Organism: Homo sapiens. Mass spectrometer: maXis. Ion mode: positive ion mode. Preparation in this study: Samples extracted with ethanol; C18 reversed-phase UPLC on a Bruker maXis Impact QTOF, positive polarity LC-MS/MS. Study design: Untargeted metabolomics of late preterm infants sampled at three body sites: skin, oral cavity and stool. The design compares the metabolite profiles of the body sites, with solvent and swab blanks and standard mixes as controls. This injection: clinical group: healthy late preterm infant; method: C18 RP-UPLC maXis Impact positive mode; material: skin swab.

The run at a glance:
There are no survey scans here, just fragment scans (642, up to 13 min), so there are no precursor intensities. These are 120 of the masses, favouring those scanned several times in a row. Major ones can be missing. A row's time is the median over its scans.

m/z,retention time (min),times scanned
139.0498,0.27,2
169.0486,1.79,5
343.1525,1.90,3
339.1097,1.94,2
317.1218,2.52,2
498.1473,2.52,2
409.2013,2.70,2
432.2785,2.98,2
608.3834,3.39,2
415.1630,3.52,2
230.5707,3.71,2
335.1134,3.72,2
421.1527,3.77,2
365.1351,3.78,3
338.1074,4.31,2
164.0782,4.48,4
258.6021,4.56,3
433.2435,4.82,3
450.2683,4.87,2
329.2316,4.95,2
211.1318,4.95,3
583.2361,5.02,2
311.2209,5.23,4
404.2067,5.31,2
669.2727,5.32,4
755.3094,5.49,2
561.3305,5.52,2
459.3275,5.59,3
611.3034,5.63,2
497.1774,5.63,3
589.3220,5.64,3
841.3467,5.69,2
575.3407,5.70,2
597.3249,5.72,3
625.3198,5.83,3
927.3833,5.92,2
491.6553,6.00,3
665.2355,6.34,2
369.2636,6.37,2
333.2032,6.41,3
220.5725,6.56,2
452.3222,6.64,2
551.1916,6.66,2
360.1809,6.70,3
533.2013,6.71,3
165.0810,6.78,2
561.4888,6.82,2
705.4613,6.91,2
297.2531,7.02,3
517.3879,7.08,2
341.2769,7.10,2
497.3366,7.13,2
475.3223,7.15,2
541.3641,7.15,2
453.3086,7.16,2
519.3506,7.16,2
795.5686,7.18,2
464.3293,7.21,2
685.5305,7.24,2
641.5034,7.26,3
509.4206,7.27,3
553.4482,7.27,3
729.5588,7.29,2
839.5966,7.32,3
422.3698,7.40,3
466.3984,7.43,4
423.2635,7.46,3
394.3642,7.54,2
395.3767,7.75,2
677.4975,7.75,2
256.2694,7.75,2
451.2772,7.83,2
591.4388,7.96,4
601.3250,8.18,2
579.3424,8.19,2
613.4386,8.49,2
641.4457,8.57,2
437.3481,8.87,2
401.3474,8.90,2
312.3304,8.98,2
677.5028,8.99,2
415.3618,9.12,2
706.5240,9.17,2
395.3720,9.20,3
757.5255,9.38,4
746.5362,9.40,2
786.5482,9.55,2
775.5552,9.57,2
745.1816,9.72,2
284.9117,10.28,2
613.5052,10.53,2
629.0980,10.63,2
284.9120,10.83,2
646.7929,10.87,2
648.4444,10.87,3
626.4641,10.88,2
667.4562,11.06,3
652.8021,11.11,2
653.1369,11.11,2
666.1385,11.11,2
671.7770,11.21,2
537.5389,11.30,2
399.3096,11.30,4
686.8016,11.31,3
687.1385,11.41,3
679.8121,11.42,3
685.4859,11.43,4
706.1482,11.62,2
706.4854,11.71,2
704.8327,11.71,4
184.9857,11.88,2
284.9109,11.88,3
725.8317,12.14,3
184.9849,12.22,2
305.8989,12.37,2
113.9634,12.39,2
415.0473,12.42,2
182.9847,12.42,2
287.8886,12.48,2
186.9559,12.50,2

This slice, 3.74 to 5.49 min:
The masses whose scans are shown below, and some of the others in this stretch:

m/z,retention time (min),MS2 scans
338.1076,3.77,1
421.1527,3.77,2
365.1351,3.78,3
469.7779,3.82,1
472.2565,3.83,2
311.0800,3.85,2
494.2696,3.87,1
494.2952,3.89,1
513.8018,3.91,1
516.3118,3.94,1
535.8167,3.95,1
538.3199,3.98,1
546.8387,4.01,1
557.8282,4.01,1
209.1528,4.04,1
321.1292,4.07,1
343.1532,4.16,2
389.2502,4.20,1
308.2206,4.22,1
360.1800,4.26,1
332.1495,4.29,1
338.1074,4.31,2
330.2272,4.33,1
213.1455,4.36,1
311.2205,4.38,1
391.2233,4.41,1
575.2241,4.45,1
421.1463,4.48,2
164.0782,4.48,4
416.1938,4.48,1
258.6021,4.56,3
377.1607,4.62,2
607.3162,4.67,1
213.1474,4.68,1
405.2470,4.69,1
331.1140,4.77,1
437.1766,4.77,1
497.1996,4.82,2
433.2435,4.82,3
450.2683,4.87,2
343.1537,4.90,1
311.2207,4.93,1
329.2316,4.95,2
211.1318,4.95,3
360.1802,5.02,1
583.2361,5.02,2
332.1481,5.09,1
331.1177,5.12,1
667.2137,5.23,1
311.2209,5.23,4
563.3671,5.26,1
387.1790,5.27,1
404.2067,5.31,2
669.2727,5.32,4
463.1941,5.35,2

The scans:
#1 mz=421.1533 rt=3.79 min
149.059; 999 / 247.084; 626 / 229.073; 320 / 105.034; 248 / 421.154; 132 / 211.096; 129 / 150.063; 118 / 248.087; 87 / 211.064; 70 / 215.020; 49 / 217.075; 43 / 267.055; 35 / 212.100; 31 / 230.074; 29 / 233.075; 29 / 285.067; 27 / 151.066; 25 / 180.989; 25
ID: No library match. Ranked ion formulas (unconfirmed): C19H25N4O5S+, score 0.10.

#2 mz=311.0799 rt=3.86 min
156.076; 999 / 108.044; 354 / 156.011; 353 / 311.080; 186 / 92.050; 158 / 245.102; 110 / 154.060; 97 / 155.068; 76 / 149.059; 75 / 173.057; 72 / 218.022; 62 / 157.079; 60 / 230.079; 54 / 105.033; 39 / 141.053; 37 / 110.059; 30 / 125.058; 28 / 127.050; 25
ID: [M+H]+ of C12H14N4O4S, probably Sulfadimethoxine, COc1cc(NS(=O)(=O)c2ccc(N)cc2)nc(OC)n1. Class: Benzene and substituted derivatives.
Fragment ions:
- 311.080 precursor
- 245.102 C12H13N4O2+ (H2O2S lost)
- 173.057 C6H9N2O4+ (C6H6N2S lost)
- 156.076 C6H10N3O2+ from *Nc1cc(OC)nc(OC)n1
- 156.011 C6H6NO2S+ from *S(=O)(=O)c1ccc(N)cc1
- 154.060 C6H8N3O2+ from *Nc1cc(OC)nc(OC)n1
- 149.059 C9H9O2+ (C3H6N4O2S lost)
- 108.044 C6H6NO+
- 92.050 C6H6N+ from *c1ccc(N)cc1
Candidates for C12H14N4O4S [M+H]+, with the chance of each:
- Sulfadimethoxine, COc1cc(NS(=O)(=O)c2ccc(N)cc2)nc(OC)n1, p=0.79
- sulphamoprine, COc1cc(OC)nc(NS(=O)(=O)c2ccc(N)cc2)n1, p=0.09
- Sulfadoxine, COc1ncnc(NS(=O)(=O)c2ccc(N)cc2)c1OC, p=0.05
- not listed, p=0.07

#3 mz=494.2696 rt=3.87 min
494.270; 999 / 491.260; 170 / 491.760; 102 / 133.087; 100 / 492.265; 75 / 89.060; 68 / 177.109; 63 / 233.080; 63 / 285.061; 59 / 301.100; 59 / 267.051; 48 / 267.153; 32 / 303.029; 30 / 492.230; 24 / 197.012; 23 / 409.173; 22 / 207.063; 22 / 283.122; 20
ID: Ion formula probably C24H41NNaO8+. Another ion of the same compound would help confirm this.

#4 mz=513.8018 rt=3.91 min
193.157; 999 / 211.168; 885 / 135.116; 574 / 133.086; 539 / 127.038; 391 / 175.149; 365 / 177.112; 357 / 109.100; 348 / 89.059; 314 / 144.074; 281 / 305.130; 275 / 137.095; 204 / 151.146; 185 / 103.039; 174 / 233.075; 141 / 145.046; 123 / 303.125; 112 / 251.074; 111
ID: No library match. No formula scored well. Low-mass fragments fit 103.039 C4H7O3+, 89.059 C4H9O2+.

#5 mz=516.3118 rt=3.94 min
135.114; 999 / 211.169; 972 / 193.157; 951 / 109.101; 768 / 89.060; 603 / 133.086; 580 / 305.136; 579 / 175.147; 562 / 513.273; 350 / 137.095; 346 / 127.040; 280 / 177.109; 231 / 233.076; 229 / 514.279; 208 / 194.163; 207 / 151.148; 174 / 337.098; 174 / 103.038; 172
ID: Ion formula probably C26H46NO9+. This scan alone may not settle the call.
Fragment ions:
- 211.169 C13H23O2+
- 193.157 C13H21O+
- 175.147 C13H19+
- 151.148 C11H19+
- 137.095 C9H13O+
- 133.086 C6H13O3+
- 127.040 C6H7O3+
- 109.101 C8H13+
- 103.038 C4H7O3+
- 89.060 C4H9O2+

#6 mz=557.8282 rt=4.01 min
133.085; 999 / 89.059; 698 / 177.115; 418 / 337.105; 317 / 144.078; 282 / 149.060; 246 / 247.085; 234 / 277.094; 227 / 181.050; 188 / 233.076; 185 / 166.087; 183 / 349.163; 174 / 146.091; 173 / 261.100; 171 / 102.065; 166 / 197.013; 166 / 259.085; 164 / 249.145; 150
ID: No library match. No formula scored well. Low-mass fragments fit 146.091 C5H12N3O2+, 89.059 C4H9O2+.

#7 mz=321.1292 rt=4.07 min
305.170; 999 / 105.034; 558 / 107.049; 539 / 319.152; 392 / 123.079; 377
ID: Likely formula C15H22O6 ([M+Na]+, ion C15H22NaO6+). This scan alone may not settle the call.
Fragment ions:
- 107.049 C7H7O+
- 105.034 C7H5O+
Candidates for C15H22O6 [M+Na]+, with the chance of each:
- 2-[2-[2-(2-hydroxyethoxy)ethoxy]ethoxy]ethyl benzoate, O=C(OCCOCCOCCOCCO)c1ccccc1, p=0.41
- not listed, p=0.59

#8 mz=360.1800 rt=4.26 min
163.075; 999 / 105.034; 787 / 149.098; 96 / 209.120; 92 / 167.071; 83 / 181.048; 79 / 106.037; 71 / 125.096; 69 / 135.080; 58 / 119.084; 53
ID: Tentatively Di(propylene glycol) dibenzoate, CC(COCC(C)OC(=O)c1ccccc1)OC(=O)c1ccccc1 (C20H22O5, [M+NH4]+).
Fragment ions:
- 181.048 C9H9O4+ (C11H17NO lost)
- 167.071 C9H11O3+ (C11H15NO2 lost)
- 163.075 C10H11O2+ (C10H15NO3 lost)
- 135.080 C9H11O+
- 125.096 C8H13O+
- 105.034 C7H5O+
Candidates for C20H22O5 [M+NH4]+, with the chance of each:
- Di(propylene glycol) dibenzoate, CC(COCC(C)OC(=O)c1ccccc1)OC(=O)c1ccccc1, p=0.61
- 2-(2-benzoyloxypropoxy)propyl benzoate, CC(COC(=O)c1ccccc1)OCC(C)OC(=O)c1ccccc1, p=0.14
- 2-(1-benzoyloxypropan-2-yloxy)propyl benzoate, CC(COC(=O)c1ccccc1)OC(C)COC(=O)c1ccccc1, p=0.06
- 3-(3-benzoyloxypropoxy)propyl benzoate, O=C(OCCCOCCCOC(=O)c1ccccc1)c1ccccc1, p=0.04
- not listed, p=0.15

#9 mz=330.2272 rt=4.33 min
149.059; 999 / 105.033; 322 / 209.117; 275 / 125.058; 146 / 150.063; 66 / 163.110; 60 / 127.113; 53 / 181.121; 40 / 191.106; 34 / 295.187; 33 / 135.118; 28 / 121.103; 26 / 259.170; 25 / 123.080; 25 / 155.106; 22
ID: Likely formula C17H28O5 ([M+NH4]+, ion C17H32NO5+). This scan alone may not settle the call.
Fragment ions:
- 181.121 C11H17O2+ (C6H15NO3 lost)
- 149.059 C9H9O2+
- 127.113 C8H15O+
- 105.033 C7H5O+

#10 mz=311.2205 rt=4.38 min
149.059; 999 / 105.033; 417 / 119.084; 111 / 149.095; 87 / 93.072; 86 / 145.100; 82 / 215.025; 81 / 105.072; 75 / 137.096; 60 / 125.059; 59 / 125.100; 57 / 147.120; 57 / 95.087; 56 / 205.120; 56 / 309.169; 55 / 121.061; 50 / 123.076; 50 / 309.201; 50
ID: Likely formula C18H30O4 ([M+H]+, ion C18H31O4+).
Fragment ions:
- 149.095 C10H13O+ (C8H18O3 lost)
- 149.059 C9H9O2+
- 145.100 C11H13+
- 137.096 C9H13O+ (C9H18O3 lost)
- 125.059 C7H9O2+ (C11H22O2 lost)
- 105.072 C8H9+
- 105.033 C7H5O+
- 95.087 C7H11+
- 93.072 C7H9+

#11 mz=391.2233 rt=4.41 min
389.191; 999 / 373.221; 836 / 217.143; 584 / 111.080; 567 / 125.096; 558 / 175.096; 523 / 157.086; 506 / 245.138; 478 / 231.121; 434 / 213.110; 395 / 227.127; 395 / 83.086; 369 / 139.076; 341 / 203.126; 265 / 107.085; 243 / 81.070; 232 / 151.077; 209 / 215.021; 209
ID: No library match. No formula scored well. Low-mass fragments fit 83.086 C6H11+.

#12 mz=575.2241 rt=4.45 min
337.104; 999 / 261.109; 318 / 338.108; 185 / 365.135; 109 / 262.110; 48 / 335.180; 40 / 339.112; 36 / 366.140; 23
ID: Ion formula probably C31H36NaO9+.
Fragment ions:
- 261.109 C13H18NaO4+

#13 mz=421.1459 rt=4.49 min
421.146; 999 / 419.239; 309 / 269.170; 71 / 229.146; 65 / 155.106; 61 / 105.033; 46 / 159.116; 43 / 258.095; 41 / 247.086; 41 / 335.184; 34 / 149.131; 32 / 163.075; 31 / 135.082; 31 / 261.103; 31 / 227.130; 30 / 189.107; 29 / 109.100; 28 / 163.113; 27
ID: Ion formula probably C19H26NaO9+. This scan alone may not settle the call.

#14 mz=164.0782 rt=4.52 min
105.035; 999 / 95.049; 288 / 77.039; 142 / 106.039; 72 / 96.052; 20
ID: Composition C10H11O2+; not identified further. What was isolated is the M+1 isotope of that ion.

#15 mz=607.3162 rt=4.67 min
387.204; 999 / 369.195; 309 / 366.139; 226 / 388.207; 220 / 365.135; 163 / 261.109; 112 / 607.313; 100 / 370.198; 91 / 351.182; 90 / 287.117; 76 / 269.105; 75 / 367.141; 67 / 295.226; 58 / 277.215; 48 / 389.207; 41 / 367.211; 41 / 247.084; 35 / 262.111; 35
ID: Ion formula probably C33H43N4O7+. This scan alone may not settle the call.
Fragment ions:
- 607.313 precursor
- 365.135 C17H21N2O7+
- 261.109 C10H17N2O6+

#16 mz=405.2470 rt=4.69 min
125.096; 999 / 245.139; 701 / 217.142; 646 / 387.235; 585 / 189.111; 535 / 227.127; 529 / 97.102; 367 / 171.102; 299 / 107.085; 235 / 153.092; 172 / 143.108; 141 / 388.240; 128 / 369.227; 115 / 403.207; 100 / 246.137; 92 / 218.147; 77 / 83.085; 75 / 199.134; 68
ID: Ion formula probably C20H37O8+.
Fragment ions:
- 387.235 C20H35O7+ (H2O lost)
- 369.227 C20H33O6+ (2 H2O lost)
- 245.139 C12H21O5+ (C8H16O3 lost)
- 227.127 C12H19O4+ (C8H18O4 lost)
- 217.142 C11H21O4+ (C9H16O4 lost)
- 199.134 C11H19O3+
- 189.111 C9H17O4+
- 171.102 C9H15O3+
- 153.092 C9H13O2+
- 143.108 C8H15O2+
- 125.096 C8H13O+
- 107.085 C8H11+
- 97.102 C7H13+
- 83.085 C6H11+

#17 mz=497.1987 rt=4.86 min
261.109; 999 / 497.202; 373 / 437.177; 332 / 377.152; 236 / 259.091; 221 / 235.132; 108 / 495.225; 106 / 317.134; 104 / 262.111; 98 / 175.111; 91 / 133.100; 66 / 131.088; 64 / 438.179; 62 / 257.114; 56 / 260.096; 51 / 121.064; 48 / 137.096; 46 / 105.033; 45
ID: Reads as metal adduct ion.

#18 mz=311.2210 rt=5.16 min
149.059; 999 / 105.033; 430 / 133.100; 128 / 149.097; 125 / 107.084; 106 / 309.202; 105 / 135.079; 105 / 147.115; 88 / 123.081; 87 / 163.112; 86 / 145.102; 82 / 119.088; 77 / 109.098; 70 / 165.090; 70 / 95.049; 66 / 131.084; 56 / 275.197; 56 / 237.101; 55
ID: Ion formula probably C18H31O4+.
Fragment ions:
- 165.090 C10H13O2+ (C8H18O2 lost)
- 163.112 C11H15O+ (C7H16O3 lost)
- 149.097 C10H13O+ (C8H18O3 lost)
- 149.059 C9H9O2+
- 145.102 C11H13+
- 135.079 C9H11O+ (C9H20O3 lost)
- 133.100 C10H13+ (C8H18O4 lost)
- 123.081 C8H11O+ (C10H20O3 lost)
- 119.088 C9H11+ (C9H20O4 lost)
- 107.084 C8H11+
- 105.033 C7H5O+
- 95.049 C6H7O+

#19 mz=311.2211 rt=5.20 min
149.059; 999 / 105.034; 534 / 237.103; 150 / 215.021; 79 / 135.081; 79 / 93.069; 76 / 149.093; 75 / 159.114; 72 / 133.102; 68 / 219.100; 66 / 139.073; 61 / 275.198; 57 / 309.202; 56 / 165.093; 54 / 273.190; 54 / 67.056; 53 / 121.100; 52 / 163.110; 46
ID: Ion formula probably C18H31O4+.
Fragment ions:
- 275.198 C18H27O2+ (2 H2O lost)
- 165.093 C10H13O2+ (C8H18O2 lost)
- 163.110 C11H15O+ (C7H16O3 lost)
- 149.059 C9H9O2+
- 135.081 C9H11O+ (C9H20O3 lost)
- 133.102 C10H13+ (C8H18O4 lost)
- 121.100 C9H13+ (C9H18O4 lost)
- 105.034 C7H5O+
- 93.069 C7H9+

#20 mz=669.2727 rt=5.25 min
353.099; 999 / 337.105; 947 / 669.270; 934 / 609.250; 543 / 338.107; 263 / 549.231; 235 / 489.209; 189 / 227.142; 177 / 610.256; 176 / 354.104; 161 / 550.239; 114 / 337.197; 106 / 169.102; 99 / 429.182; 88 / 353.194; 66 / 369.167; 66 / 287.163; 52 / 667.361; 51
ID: Ion formula probably C30H46NaO15+. This scan alone may not settle the call.
Fragment ions:
- 669.270 precursor
- 609.250 C28H42NaO13+ (C2H4O2 lost)
- 489.209 C24H34NaO9+ (C6H12O6 lost)
- 369.167 C20H26NaO5+
- 169.102 C13H13+

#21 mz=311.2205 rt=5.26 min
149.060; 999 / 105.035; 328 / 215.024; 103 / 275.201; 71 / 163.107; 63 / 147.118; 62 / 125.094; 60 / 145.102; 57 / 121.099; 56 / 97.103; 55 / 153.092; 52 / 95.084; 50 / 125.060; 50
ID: Ion formula probably C18H31O4+.
Fragment ions:
- 275.201 C18H27O2+ (2 H2O lost)
- 153.092 C9H13O2+ (C9H18O2 lost)
- 149.060 C9H9O2+
- 147.118 C11H15+ (C7H16O4 lost)
- 145.102 C11H13+
- 125.060 C7H9O2+ (C11H22O2 lost)
- 105.035 C7H5O+
- 95.084 C7H11+

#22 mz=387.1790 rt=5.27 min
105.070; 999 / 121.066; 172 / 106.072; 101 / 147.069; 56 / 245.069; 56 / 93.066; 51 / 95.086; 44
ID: Tentatively Cc1ccc(C2OC3COC(c4ccc(C)cc4)OC3C(C(O)CO)O2)cc1 (C22H26O6, [M+H]+).
Fragment ions:
- 121.066 C8H9O+
- 105.070 C8H9+
- 95.086 C7H11+
Candidates for C22H26O6 [M+H]+, with the chance of each:
- Cc1ccc(C2OC3COC(c4ccc(C)cc4)OC3C(C(O)CO)O2)cc1, p=0.64
- Cc1ccccc1C1OC2COC(c3ccccc3C)OC2C(C(O)CO)O1, p=0.03
- not listed, p=0.33

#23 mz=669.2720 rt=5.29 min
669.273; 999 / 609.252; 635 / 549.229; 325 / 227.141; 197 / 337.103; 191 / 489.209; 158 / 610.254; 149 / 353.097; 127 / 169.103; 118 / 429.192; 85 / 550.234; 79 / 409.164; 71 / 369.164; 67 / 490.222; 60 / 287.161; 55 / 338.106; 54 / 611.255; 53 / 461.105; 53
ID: Ion formula probably C30H46NaO15+.
Fragment ions:
- 669.273 precursor
- 609.252 C28H42NaO13+ (C2H4O2 lost)
- 489.209 C24H34NaO9+ (C6H12O6 lost)
- 429.192 C22H30NaO7+
- 369.164 C20H26NaO5+
- 287.161 C16H24NaO3+
- 169.103 C13H13+

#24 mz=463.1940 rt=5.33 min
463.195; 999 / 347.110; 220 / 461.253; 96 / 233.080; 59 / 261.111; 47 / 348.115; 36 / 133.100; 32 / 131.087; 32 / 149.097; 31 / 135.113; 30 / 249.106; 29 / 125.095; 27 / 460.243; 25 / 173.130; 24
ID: Ion formula probably C22H32NaO9+.
Fragment ions:
- 463.195 precursor
- 347.110 C16H20NaO7+ (C6H12O2 lost)
- 149.097 C10H13O+
- 131.087 C10H11+

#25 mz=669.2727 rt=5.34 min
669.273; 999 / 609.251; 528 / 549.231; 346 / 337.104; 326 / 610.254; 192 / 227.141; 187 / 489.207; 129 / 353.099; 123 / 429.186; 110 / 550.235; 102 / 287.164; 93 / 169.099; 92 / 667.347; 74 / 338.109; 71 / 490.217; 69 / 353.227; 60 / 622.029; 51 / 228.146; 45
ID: Ion formula probably C30H46NaO15+.
Fragment ions:
- 669.273 precursor
- 609.251 C28H42NaO13+ (C2H4O2 lost)
- 489.207 C24H34NaO9+ (C6H12O6 lost)
- 429.186 C22H30NaO7+

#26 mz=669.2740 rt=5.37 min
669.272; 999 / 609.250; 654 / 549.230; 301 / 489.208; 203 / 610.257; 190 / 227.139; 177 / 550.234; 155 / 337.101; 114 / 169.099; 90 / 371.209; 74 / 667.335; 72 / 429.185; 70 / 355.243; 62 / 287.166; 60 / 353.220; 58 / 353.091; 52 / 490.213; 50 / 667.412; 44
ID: Likely formula C30H46O15 ([M+Na]+, ion C30H46NaO15+). This scan alone may not settle the call.
Fragment ions:
- 669.272 precursor
- 609.250 C28H42NaO13+ (C2H4O2 lost)
- 489.208 C24H34NaO9+ (C6H12O6 lost)
- 429.185 C22H30NaO7+
- 353.220 C16H33O8+
- 287.166 C18H23O3+
- 227.139 C14H20NaO+

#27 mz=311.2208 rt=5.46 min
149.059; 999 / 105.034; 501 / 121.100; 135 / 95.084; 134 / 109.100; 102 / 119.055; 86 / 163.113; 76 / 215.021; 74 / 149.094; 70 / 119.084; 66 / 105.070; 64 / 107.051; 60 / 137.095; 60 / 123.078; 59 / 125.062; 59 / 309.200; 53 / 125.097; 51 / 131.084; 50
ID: Likely formula C18H30O4 ([M+H]+, ion C18H31O4+).
Fragment ions:
- 163.113 C11H15O+ (C7H16O3 lost)
- 149.059 C9H9O2+
- 137.095 C9H13O+ (C9H18O3 lost)
- 131.084 C10H11+
- 125.097 C8H13O+ (C10H18O3 lost)
- 121.100 C9H13+ (C9H18O4 lost)
- 119.084 C9H11+ (C9H20O4 lost)
- 109.100 C8H13+
- 107.051 C7H7O+
- 105.070 C8H9+
- 105.034 C7H5O+
- 95.084 C7H11+

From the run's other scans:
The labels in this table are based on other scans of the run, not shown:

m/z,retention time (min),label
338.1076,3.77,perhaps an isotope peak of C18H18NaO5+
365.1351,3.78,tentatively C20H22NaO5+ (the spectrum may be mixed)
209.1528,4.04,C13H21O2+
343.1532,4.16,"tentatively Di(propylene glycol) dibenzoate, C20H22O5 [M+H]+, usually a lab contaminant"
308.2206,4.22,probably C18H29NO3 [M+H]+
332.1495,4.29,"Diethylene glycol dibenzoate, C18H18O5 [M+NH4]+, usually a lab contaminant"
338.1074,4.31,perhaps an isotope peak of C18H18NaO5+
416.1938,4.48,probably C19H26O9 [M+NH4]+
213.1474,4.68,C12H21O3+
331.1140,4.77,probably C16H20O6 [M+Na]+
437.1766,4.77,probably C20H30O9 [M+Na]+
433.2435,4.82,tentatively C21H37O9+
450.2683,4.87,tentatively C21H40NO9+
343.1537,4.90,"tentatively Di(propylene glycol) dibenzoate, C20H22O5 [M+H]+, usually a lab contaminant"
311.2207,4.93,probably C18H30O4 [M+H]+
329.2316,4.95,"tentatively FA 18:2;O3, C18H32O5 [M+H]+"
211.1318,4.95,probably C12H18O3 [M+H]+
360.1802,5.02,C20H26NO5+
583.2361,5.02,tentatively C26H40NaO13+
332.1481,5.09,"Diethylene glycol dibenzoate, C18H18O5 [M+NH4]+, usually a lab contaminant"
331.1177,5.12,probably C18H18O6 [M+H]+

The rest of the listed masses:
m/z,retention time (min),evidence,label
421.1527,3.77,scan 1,unlabelled
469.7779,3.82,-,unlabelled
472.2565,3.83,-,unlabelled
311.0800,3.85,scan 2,"likely Sulfadimethoxine, C12H14N4O4S [M+H]+, often an added standard"
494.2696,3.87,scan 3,tentatively C24H41NNaO8+
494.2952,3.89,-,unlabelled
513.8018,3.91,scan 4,unlabelled
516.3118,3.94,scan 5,tentatively C26H46NO9+
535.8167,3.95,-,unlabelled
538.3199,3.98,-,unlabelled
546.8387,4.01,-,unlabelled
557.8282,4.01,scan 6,unlabelled
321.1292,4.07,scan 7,probably C15H22O6 [M+Na]+
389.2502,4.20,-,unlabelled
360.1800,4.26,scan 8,"tentatively Di(propylene glycol) dibenzoate, C20H22O5 [M+NH4]+, usually a lab contaminant"
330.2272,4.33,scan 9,probably C17H28O5 [M+NH4]+
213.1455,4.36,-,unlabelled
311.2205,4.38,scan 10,probably C18H30O4 [M+H]+
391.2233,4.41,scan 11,unlabelled
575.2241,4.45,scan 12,tentatively C31H36NaO9+
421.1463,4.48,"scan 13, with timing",probably [M+Na]+ of the molecule that gives 416.1938 (C19H26O9)
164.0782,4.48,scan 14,perhaps an isotope peak of C10H11O2+
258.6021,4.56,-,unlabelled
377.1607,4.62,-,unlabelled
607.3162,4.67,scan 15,tentatively C33H43N4O7+
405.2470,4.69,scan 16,tentatively C20H37O8+
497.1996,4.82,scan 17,probably a metal adduct ion
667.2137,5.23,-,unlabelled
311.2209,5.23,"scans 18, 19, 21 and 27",probably C18H30O4 [M+H]+
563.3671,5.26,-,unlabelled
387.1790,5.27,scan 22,"tentatively Cc1ccc(C2OC3COC(c4ccc(C)cc4)OC3C(C(O)CO)O2)cc1, C22H26O6 [M+H]+"
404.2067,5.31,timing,probably [M+NH4]+ of the molecule that gives 387.1790 (C22H26O6)
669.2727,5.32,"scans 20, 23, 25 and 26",probably C30H46O15 [M+Na]+
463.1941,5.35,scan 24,tentatively C22H32NaO9+

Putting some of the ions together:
- At 4.48 min, 2 masses probably come from one molecule, C19H26O9: 416.1938 [M+NH4]+ and 421.1463 [M+Na]+.
- At 5.27 min, 2 masses probably come from one molecule, tentatively Cc1ccc(C2OC3COC(c4ccc(C)cc4)OC3C(C(O)CO)O2)cc1 (C22H26O6): 387.1790 [M+H]+ and 404.2067 [M+NH4]+.